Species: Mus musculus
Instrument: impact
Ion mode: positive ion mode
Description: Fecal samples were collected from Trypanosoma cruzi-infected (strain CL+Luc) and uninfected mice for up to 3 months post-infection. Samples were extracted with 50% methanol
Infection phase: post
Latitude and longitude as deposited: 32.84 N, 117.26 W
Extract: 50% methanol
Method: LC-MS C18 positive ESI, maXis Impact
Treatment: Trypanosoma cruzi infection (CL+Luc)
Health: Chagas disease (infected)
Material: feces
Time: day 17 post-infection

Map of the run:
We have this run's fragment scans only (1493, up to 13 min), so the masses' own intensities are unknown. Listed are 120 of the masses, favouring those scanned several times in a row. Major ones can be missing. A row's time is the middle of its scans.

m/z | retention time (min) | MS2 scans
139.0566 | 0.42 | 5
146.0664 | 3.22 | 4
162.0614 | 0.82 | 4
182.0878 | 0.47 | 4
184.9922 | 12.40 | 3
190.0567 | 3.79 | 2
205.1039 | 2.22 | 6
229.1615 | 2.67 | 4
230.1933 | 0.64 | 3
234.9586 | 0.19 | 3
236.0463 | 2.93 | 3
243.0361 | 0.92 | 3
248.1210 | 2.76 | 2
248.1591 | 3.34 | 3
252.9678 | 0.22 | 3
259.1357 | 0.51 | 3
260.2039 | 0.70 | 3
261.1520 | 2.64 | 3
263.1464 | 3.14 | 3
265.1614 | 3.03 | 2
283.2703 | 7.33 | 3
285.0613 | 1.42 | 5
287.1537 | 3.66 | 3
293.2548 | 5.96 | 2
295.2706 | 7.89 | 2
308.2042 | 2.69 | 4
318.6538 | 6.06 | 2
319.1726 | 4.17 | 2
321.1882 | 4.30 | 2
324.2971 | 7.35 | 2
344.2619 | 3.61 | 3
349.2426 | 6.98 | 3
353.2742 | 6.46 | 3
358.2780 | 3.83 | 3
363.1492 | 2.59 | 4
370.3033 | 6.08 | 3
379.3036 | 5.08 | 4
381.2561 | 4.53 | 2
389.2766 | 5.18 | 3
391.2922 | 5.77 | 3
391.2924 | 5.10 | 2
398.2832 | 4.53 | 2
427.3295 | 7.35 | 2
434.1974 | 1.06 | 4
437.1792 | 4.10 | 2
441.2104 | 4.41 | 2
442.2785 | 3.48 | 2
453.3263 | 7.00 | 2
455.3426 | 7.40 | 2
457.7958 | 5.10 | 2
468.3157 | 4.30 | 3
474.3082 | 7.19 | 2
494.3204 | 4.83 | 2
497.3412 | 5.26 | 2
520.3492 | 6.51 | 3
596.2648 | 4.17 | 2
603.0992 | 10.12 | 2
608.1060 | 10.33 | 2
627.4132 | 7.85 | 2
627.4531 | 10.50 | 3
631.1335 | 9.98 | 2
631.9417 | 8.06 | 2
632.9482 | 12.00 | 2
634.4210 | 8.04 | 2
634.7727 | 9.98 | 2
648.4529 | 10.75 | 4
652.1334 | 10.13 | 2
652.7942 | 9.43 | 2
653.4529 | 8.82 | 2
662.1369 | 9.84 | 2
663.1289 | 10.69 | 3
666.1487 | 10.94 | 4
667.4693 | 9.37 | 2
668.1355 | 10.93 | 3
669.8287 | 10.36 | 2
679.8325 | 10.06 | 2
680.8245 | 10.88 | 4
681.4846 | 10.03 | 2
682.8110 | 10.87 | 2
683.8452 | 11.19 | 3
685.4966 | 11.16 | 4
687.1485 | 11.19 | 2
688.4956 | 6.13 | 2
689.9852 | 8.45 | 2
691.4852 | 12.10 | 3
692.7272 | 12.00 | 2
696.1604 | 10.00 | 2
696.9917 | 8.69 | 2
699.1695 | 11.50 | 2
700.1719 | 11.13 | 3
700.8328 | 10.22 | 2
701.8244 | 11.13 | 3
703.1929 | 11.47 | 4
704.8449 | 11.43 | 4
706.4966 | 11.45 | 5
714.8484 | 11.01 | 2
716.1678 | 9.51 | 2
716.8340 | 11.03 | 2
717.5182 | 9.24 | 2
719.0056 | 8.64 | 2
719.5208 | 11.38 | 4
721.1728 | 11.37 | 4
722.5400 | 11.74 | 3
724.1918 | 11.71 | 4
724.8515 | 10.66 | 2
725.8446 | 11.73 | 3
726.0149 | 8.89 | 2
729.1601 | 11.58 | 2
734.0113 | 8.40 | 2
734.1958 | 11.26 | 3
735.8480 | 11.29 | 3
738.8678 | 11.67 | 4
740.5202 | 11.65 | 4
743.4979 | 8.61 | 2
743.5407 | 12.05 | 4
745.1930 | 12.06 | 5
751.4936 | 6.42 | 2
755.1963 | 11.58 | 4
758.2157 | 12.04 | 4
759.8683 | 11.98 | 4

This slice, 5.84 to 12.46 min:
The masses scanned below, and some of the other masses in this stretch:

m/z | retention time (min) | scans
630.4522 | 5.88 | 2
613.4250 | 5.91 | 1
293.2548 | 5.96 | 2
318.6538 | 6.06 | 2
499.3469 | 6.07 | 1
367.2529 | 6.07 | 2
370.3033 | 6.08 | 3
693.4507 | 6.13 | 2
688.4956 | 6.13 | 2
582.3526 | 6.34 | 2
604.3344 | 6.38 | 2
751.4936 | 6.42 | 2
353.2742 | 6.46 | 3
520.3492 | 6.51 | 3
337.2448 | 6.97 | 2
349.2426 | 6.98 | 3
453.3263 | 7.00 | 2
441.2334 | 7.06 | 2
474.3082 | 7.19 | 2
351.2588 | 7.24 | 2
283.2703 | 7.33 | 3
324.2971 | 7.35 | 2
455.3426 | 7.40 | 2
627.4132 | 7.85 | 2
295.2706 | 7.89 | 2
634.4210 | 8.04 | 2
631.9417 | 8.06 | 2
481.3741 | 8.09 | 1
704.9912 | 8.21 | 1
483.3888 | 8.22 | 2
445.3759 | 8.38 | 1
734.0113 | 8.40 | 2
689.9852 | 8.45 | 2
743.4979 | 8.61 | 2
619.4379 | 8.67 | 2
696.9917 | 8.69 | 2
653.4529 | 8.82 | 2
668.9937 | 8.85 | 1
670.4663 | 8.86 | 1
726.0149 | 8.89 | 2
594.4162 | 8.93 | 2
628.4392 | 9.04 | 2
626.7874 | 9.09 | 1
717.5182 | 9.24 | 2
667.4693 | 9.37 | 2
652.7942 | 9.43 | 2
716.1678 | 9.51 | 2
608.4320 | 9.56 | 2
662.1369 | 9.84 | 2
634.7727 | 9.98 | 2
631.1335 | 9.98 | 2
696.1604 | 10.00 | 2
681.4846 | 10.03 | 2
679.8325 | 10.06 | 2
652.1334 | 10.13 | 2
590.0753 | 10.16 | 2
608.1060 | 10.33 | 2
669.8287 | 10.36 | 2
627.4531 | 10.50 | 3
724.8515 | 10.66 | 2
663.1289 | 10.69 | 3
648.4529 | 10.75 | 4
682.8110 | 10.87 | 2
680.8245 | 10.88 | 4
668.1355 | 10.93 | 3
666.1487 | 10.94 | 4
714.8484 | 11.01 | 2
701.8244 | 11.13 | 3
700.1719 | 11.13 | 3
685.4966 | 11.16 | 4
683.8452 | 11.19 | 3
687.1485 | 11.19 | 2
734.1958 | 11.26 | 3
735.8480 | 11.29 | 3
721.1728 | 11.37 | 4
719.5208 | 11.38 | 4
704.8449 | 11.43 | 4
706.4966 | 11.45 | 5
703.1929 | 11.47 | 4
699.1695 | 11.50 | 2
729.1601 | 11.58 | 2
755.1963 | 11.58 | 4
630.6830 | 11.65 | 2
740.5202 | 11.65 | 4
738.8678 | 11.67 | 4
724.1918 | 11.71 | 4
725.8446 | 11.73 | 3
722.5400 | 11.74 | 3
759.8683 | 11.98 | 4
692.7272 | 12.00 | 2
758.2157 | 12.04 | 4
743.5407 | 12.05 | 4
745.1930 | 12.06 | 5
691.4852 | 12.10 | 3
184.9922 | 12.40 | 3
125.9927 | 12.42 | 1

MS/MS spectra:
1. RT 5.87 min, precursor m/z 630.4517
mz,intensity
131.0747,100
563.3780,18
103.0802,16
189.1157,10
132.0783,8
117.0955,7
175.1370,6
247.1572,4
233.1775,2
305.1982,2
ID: Composition C30H64NO12+; not identified further. (p = 0.98).
Peak assignments: m/z 563.3780 C29H55O10+; m/z 247.1572 C12H23O5+

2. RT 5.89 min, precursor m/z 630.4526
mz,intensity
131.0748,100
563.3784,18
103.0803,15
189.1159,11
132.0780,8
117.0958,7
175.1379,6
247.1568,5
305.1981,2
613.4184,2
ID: Composition C30H64NO12+; not identified further. (p = 0.98).
Peak assignments: m/z 563.3784 C29H55O10+; m/z 247.1568 C12H23O5+

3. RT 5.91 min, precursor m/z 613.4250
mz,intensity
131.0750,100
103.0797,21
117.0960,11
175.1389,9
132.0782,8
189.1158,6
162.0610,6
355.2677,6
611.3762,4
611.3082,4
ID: Ion formula probably C30H61O12+. This scan alone may not settle the call. Much of the strong signal is not assigned to this ion.

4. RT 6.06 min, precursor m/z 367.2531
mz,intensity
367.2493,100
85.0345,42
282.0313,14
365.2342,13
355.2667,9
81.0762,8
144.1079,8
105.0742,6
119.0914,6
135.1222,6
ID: Ion formula probably C21H35O5+. This scan alone may not settle the call.

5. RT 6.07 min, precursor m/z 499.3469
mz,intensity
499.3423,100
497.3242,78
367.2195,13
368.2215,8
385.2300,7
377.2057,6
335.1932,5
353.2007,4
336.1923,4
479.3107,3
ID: Ion formula probably C29H48NaO5+. This scan alone may not settle the call.

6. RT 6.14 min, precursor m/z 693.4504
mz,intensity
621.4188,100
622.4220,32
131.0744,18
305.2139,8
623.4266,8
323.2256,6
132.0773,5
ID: [M+Na]+ of C33H66O13; probably CCCCCCCCCCOCCOCCOCCOCCOCCOCCOCCOCCOCCOCCOCCC(=O)O or a near isomer. (p = 0.70).
Peak assignments: m/z 323.2256 C19H31O4+; m/z 305.2139 C19H29O3+

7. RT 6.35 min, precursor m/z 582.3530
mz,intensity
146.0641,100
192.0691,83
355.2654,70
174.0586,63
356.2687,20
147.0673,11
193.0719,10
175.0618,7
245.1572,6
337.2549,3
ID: Ion formula probably C30H50N3O6S+. The selected precursor is its M+2 isotope peak. (p = 0.54)

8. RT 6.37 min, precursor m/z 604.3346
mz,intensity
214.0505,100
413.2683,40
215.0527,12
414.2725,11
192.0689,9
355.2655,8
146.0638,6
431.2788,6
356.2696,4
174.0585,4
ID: Ion formula probably C34H47NNaO7+. (p = 0.64).
Ranked candidates for C34H47NO7 [M+Na]+: CC(CCC(=O)O)C1CCC2C3C(O)CC4CC(OC(=O)CC5C(=O)Nc6ccccc65)CCC4(C)C3CC(O)C12C (in silico) (0.23); none of these (0.77)

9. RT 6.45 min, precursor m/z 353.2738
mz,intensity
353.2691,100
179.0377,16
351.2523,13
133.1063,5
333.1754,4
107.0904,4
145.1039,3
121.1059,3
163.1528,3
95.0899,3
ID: Ion formula probably C21H37O4+. This scan alone may not settle the call.

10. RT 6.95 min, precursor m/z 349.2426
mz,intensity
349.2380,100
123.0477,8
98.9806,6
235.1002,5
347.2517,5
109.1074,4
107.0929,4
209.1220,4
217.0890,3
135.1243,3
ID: Ion formula probably C21H33O4+. This scan alone may not settle the call.

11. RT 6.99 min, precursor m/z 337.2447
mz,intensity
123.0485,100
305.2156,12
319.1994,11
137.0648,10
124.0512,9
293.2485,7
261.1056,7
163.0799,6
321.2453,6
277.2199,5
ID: Formula candidates: C17H37O4S+, score 0.15.

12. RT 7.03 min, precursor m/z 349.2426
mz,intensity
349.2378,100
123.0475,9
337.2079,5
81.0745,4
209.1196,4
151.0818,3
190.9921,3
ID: Ion formula probably C21H33O4+. This scan alone may not settle the call.

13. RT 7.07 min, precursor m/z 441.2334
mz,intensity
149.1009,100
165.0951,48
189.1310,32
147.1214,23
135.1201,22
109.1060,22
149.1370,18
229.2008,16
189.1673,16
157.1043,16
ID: Formula candidates: C23H37O6S+, score 0.18; C24H33N4O2S+, score 0.10.

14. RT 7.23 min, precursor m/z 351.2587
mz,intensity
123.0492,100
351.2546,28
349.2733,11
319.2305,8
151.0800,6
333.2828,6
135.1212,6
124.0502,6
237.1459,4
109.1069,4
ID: Formula candidates: C18H39O4S+, score 0.16.

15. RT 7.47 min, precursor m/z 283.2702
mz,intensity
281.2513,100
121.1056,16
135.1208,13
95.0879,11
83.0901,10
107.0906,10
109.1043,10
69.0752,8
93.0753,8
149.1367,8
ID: No confident match or formula.

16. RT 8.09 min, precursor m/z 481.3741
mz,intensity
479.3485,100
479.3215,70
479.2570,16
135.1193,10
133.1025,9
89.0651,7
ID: Reads as siloxane background ion. This scan alone may not settle the call. (p = 0.90)

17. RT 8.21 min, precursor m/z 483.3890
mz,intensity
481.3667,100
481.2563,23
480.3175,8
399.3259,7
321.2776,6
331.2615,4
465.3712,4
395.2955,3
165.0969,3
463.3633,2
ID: Formula candidates: C32H51O3+, score 0.13.

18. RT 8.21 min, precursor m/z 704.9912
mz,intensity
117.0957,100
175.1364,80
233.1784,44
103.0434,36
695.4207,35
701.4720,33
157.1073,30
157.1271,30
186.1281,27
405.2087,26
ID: Formula candidates: C19H22BrF3KN4O14+, score 0.50.

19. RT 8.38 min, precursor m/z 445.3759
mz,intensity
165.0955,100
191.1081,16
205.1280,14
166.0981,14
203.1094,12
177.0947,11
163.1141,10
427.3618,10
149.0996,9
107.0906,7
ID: Formula candidates: C26H53O3S+, score 0.11.

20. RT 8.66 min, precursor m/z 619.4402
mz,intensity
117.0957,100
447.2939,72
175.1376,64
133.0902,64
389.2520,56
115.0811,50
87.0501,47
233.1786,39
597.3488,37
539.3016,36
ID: Unknown.

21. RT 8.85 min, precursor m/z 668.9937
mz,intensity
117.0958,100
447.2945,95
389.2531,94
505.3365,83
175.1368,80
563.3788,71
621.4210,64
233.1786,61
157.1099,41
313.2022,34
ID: No confident match or formula.

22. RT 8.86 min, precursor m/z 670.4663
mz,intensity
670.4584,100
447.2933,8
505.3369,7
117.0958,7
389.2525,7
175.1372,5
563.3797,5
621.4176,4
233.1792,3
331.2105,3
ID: Not annotated.

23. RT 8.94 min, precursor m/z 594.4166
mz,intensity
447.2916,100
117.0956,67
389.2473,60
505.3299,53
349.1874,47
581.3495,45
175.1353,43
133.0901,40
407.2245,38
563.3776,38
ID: Precursor loses CH5N to 563.3776.

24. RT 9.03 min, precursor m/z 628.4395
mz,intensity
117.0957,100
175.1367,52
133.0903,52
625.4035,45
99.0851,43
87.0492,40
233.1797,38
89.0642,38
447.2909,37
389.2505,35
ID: Reads as siloxane background ion. This scan alone may not settle the call. (p = 0.93)

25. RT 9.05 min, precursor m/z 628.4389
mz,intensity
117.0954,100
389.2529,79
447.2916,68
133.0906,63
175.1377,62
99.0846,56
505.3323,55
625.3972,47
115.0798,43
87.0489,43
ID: Reads as siloxane background ion. This scan alone may not settle the call. (p = 0.93)

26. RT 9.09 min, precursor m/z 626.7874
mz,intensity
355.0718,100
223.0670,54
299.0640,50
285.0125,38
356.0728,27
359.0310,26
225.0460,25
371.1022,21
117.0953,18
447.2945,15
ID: Reads as siloxane background ion. (p = 0.95)

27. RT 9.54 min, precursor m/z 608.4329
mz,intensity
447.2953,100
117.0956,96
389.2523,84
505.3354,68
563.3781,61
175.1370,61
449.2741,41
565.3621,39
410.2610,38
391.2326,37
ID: Precursor loses C2H7N to 563.3781.

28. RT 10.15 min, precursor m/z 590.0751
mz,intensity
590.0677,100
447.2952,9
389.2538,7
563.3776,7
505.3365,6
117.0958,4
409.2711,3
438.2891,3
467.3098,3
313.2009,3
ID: Reads as inorganic or metal-containing ion. This scan alone may not settle the call. (p = 0.61)

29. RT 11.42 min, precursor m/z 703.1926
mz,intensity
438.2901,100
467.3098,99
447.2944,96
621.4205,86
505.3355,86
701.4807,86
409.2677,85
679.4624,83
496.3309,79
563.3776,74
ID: Not annotated.

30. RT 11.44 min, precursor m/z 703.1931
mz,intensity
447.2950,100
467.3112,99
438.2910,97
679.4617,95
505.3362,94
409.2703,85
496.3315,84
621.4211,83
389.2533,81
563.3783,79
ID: No annotation.

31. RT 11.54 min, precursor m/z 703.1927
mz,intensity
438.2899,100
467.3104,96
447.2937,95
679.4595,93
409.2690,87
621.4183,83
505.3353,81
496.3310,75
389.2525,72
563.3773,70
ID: Unassigned.

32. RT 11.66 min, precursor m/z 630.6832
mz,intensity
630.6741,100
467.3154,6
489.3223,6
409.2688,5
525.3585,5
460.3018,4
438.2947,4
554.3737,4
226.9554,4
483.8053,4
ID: Reads as inorganic or metal-containing ion. This scan alone may not settle the call. (p = 0.50)

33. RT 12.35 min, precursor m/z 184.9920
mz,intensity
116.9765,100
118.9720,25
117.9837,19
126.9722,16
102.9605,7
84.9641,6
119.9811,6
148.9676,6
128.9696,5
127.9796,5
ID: Reads as inorganic or metal-containing ion. (p = 0.80)

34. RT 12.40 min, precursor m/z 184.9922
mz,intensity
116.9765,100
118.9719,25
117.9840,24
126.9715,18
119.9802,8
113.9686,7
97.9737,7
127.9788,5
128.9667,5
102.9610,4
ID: Reads as inorganic or metal-containing ion. (p = 0.80)

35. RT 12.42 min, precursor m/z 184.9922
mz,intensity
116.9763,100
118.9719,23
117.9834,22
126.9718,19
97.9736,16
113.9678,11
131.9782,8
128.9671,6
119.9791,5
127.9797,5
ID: Reads as inorganic or metal-containing ion. (p = 0.80)

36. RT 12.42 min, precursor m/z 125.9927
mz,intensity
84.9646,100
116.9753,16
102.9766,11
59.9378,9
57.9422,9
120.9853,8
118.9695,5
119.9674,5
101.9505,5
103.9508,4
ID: Reads as inorganic or metal-containing ion. (p = 0.80)

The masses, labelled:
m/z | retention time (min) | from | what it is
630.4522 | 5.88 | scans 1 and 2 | C30H64NO12+
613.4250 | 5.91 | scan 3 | tentatively C30H61O12+ (the spectrum may be mixed)
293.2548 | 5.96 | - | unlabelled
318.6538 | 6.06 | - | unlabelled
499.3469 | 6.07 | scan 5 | tentatively C29H48NaO5+
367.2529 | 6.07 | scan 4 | tentatively C21H35O5+
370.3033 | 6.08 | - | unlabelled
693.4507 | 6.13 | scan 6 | likely CCCCCCCCCCOCCOCCOCCOCCOCCOCCOCCOCCOCCOCCOCCC(=O)O or an isomer, C33H66O13 [M+Na]+, usually a lab contaminant
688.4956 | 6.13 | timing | probably [M+NH4]+ of the molecule that gives 693.4507 (C33H66O13), usually a lab contaminant
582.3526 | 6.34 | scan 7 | perhaps an isotope peak of C30H50N3O6S+
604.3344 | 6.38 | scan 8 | tentatively C34H47NNaO7+
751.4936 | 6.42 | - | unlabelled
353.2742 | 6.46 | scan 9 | tentatively C21H37O4+
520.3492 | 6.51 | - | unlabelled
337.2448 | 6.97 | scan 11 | unlabelled
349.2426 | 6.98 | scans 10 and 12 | tentatively C21H33O4+
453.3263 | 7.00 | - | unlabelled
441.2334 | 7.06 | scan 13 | unlabelled
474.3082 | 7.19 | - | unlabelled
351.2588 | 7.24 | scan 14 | unlabelled
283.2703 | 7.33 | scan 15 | unlabelled
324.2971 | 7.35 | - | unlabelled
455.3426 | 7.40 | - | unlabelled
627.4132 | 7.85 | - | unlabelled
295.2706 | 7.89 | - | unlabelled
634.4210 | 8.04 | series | likely an ethoxylated polymer, one of a series 44.026 Da apart in neutral mass
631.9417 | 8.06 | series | likely an ethoxylated polymer, one of a series 44.026 Da apart in neutral mass
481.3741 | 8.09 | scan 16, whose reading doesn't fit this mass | unlabelled
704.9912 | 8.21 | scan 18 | unlabelled
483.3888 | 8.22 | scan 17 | unlabelled
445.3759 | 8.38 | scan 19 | unlabelled
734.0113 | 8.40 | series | likely an ethoxylated polymer, one of a series 44.026 Da apart in neutral mass
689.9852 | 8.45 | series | likely an ethoxylated polymer, one of a series 44.026 Da apart in neutral mass
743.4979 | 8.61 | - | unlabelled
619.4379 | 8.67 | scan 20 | unlabelled
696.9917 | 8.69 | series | likely an ethoxylated polymer, one of a series 44.026 Da apart in neutral mass
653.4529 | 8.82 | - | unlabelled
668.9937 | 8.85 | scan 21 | unlabelled
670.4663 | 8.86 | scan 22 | unlabelled
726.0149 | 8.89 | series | likely an ethoxylated polymer, one of a series 44.026 Da apart in neutral mass
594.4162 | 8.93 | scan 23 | unlabelled
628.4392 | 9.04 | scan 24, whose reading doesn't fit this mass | unlabelled
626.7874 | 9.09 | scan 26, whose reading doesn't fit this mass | unlabelled
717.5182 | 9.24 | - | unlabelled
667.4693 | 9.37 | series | likely an ethoxylated polymer, one of a series 44.026 Da apart in neutral mass
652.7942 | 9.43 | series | likely an ethoxylated polymer, one of a series 44.026 Da apart in neutral mass
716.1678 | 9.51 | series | likely an ethoxylated polymer, one of a series 44.026 Da apart in neutral mass
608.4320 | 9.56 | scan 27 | unlabelled
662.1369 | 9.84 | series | likely an ethoxylated polymer, one of a series 44.026 Da apart in neutral mass
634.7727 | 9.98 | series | likely an ethoxylated polymer, one of a series 44.026 Da apart in neutral mass
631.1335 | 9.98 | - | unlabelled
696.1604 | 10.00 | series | likely an ethoxylated polymer, one of a series 44.026 Da apart in neutral mass
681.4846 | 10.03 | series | likely an ethoxylated polymer, one of a series 44.026 Da apart in neutral mass
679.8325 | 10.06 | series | likely an ethoxylated polymer, one of a series 44.026 Da apart in neutral mass
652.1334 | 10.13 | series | likely an ethoxylated polymer, one of a series 44.026 Da apart in neutral mass
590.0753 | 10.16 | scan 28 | probably an inorganic or metal-containing ion
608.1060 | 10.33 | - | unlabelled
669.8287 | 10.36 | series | likely an ethoxylated polymer, one of a series 44.026 Da apart in neutral mass
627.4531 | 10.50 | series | likely an ethoxylated polymer, one of a series 44.026 Da apart in neutral mass
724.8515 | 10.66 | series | likely an ethoxylated polymer, one of a series 44.026 Da apart in neutral mass
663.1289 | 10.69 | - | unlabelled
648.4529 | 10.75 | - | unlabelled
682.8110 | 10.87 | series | likely an ethoxylated polymer, one of a series 44.026 Da apart in neutral mass
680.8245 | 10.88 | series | likely an ethoxylated polymer, one of a series 44.026 Da apart in neutral mass
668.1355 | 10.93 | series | likely an ethoxylated polymer, one of a series 44.026 Da apart in neutral mass
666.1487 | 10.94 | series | likely an ethoxylated polymer, one of a series 44.026 Da apart in neutral mass
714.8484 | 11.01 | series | likely an ethoxylated polymer, one of a series 44.026 Da apart in neutral mass
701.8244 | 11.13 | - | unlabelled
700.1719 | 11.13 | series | likely an ethoxylated polymer, one of a series 44.026 Da apart in neutral mass
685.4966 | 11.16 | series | likely an ethoxylated polymer, one of a series 44.026 Da apart in neutral mass
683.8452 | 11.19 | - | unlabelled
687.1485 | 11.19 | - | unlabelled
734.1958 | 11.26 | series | likely an ethoxylated polymer, one of a series 44.026 Da apart in neutral mass
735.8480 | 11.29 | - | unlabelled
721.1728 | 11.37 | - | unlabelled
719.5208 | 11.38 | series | likely an ethoxylated polymer, one of a series 44.026 Da apart in neutral mass
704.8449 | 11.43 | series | likely an ethoxylated polymer, one of a series 44.026 Da apart in neutral mass
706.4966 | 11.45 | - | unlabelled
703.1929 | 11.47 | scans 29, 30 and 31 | unlabelled
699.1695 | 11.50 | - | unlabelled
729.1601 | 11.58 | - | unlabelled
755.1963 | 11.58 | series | likely an ethoxylated polymer, one of a series 44.026 Da apart in neutral mass
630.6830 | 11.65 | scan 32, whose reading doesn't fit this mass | unlabelled
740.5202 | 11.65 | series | likely an ethoxylated polymer, one of a series 44.026 Da apart in neutral mass
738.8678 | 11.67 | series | likely an ethoxylated polymer, one of a series 44.026 Da apart in neutral mass
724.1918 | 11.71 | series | likely an ethoxylated polymer, one of a series 44.026 Da apart in neutral mass
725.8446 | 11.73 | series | likely an ethoxylated polymer, one of a series 44.026 Da apart in neutral mass
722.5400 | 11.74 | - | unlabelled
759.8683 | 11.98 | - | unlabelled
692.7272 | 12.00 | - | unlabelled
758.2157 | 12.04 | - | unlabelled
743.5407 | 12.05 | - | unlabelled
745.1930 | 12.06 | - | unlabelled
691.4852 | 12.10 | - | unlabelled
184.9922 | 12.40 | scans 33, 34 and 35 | probably an inorganic or metal-containing ion
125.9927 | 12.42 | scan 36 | probably an inorganic or metal-containing ion

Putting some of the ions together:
- At 6.13 min, 2 masses probably come from one molecule, likely CCCCCCCCCCOCCOCCOCCOCCOCCOCCOCCOCCOCCOCCOCCC(=O)O or an isomer (C33H66O13), usually a lab contaminant: 693.4507 [M+Na]+ and 688.4956 [M+NH4]+.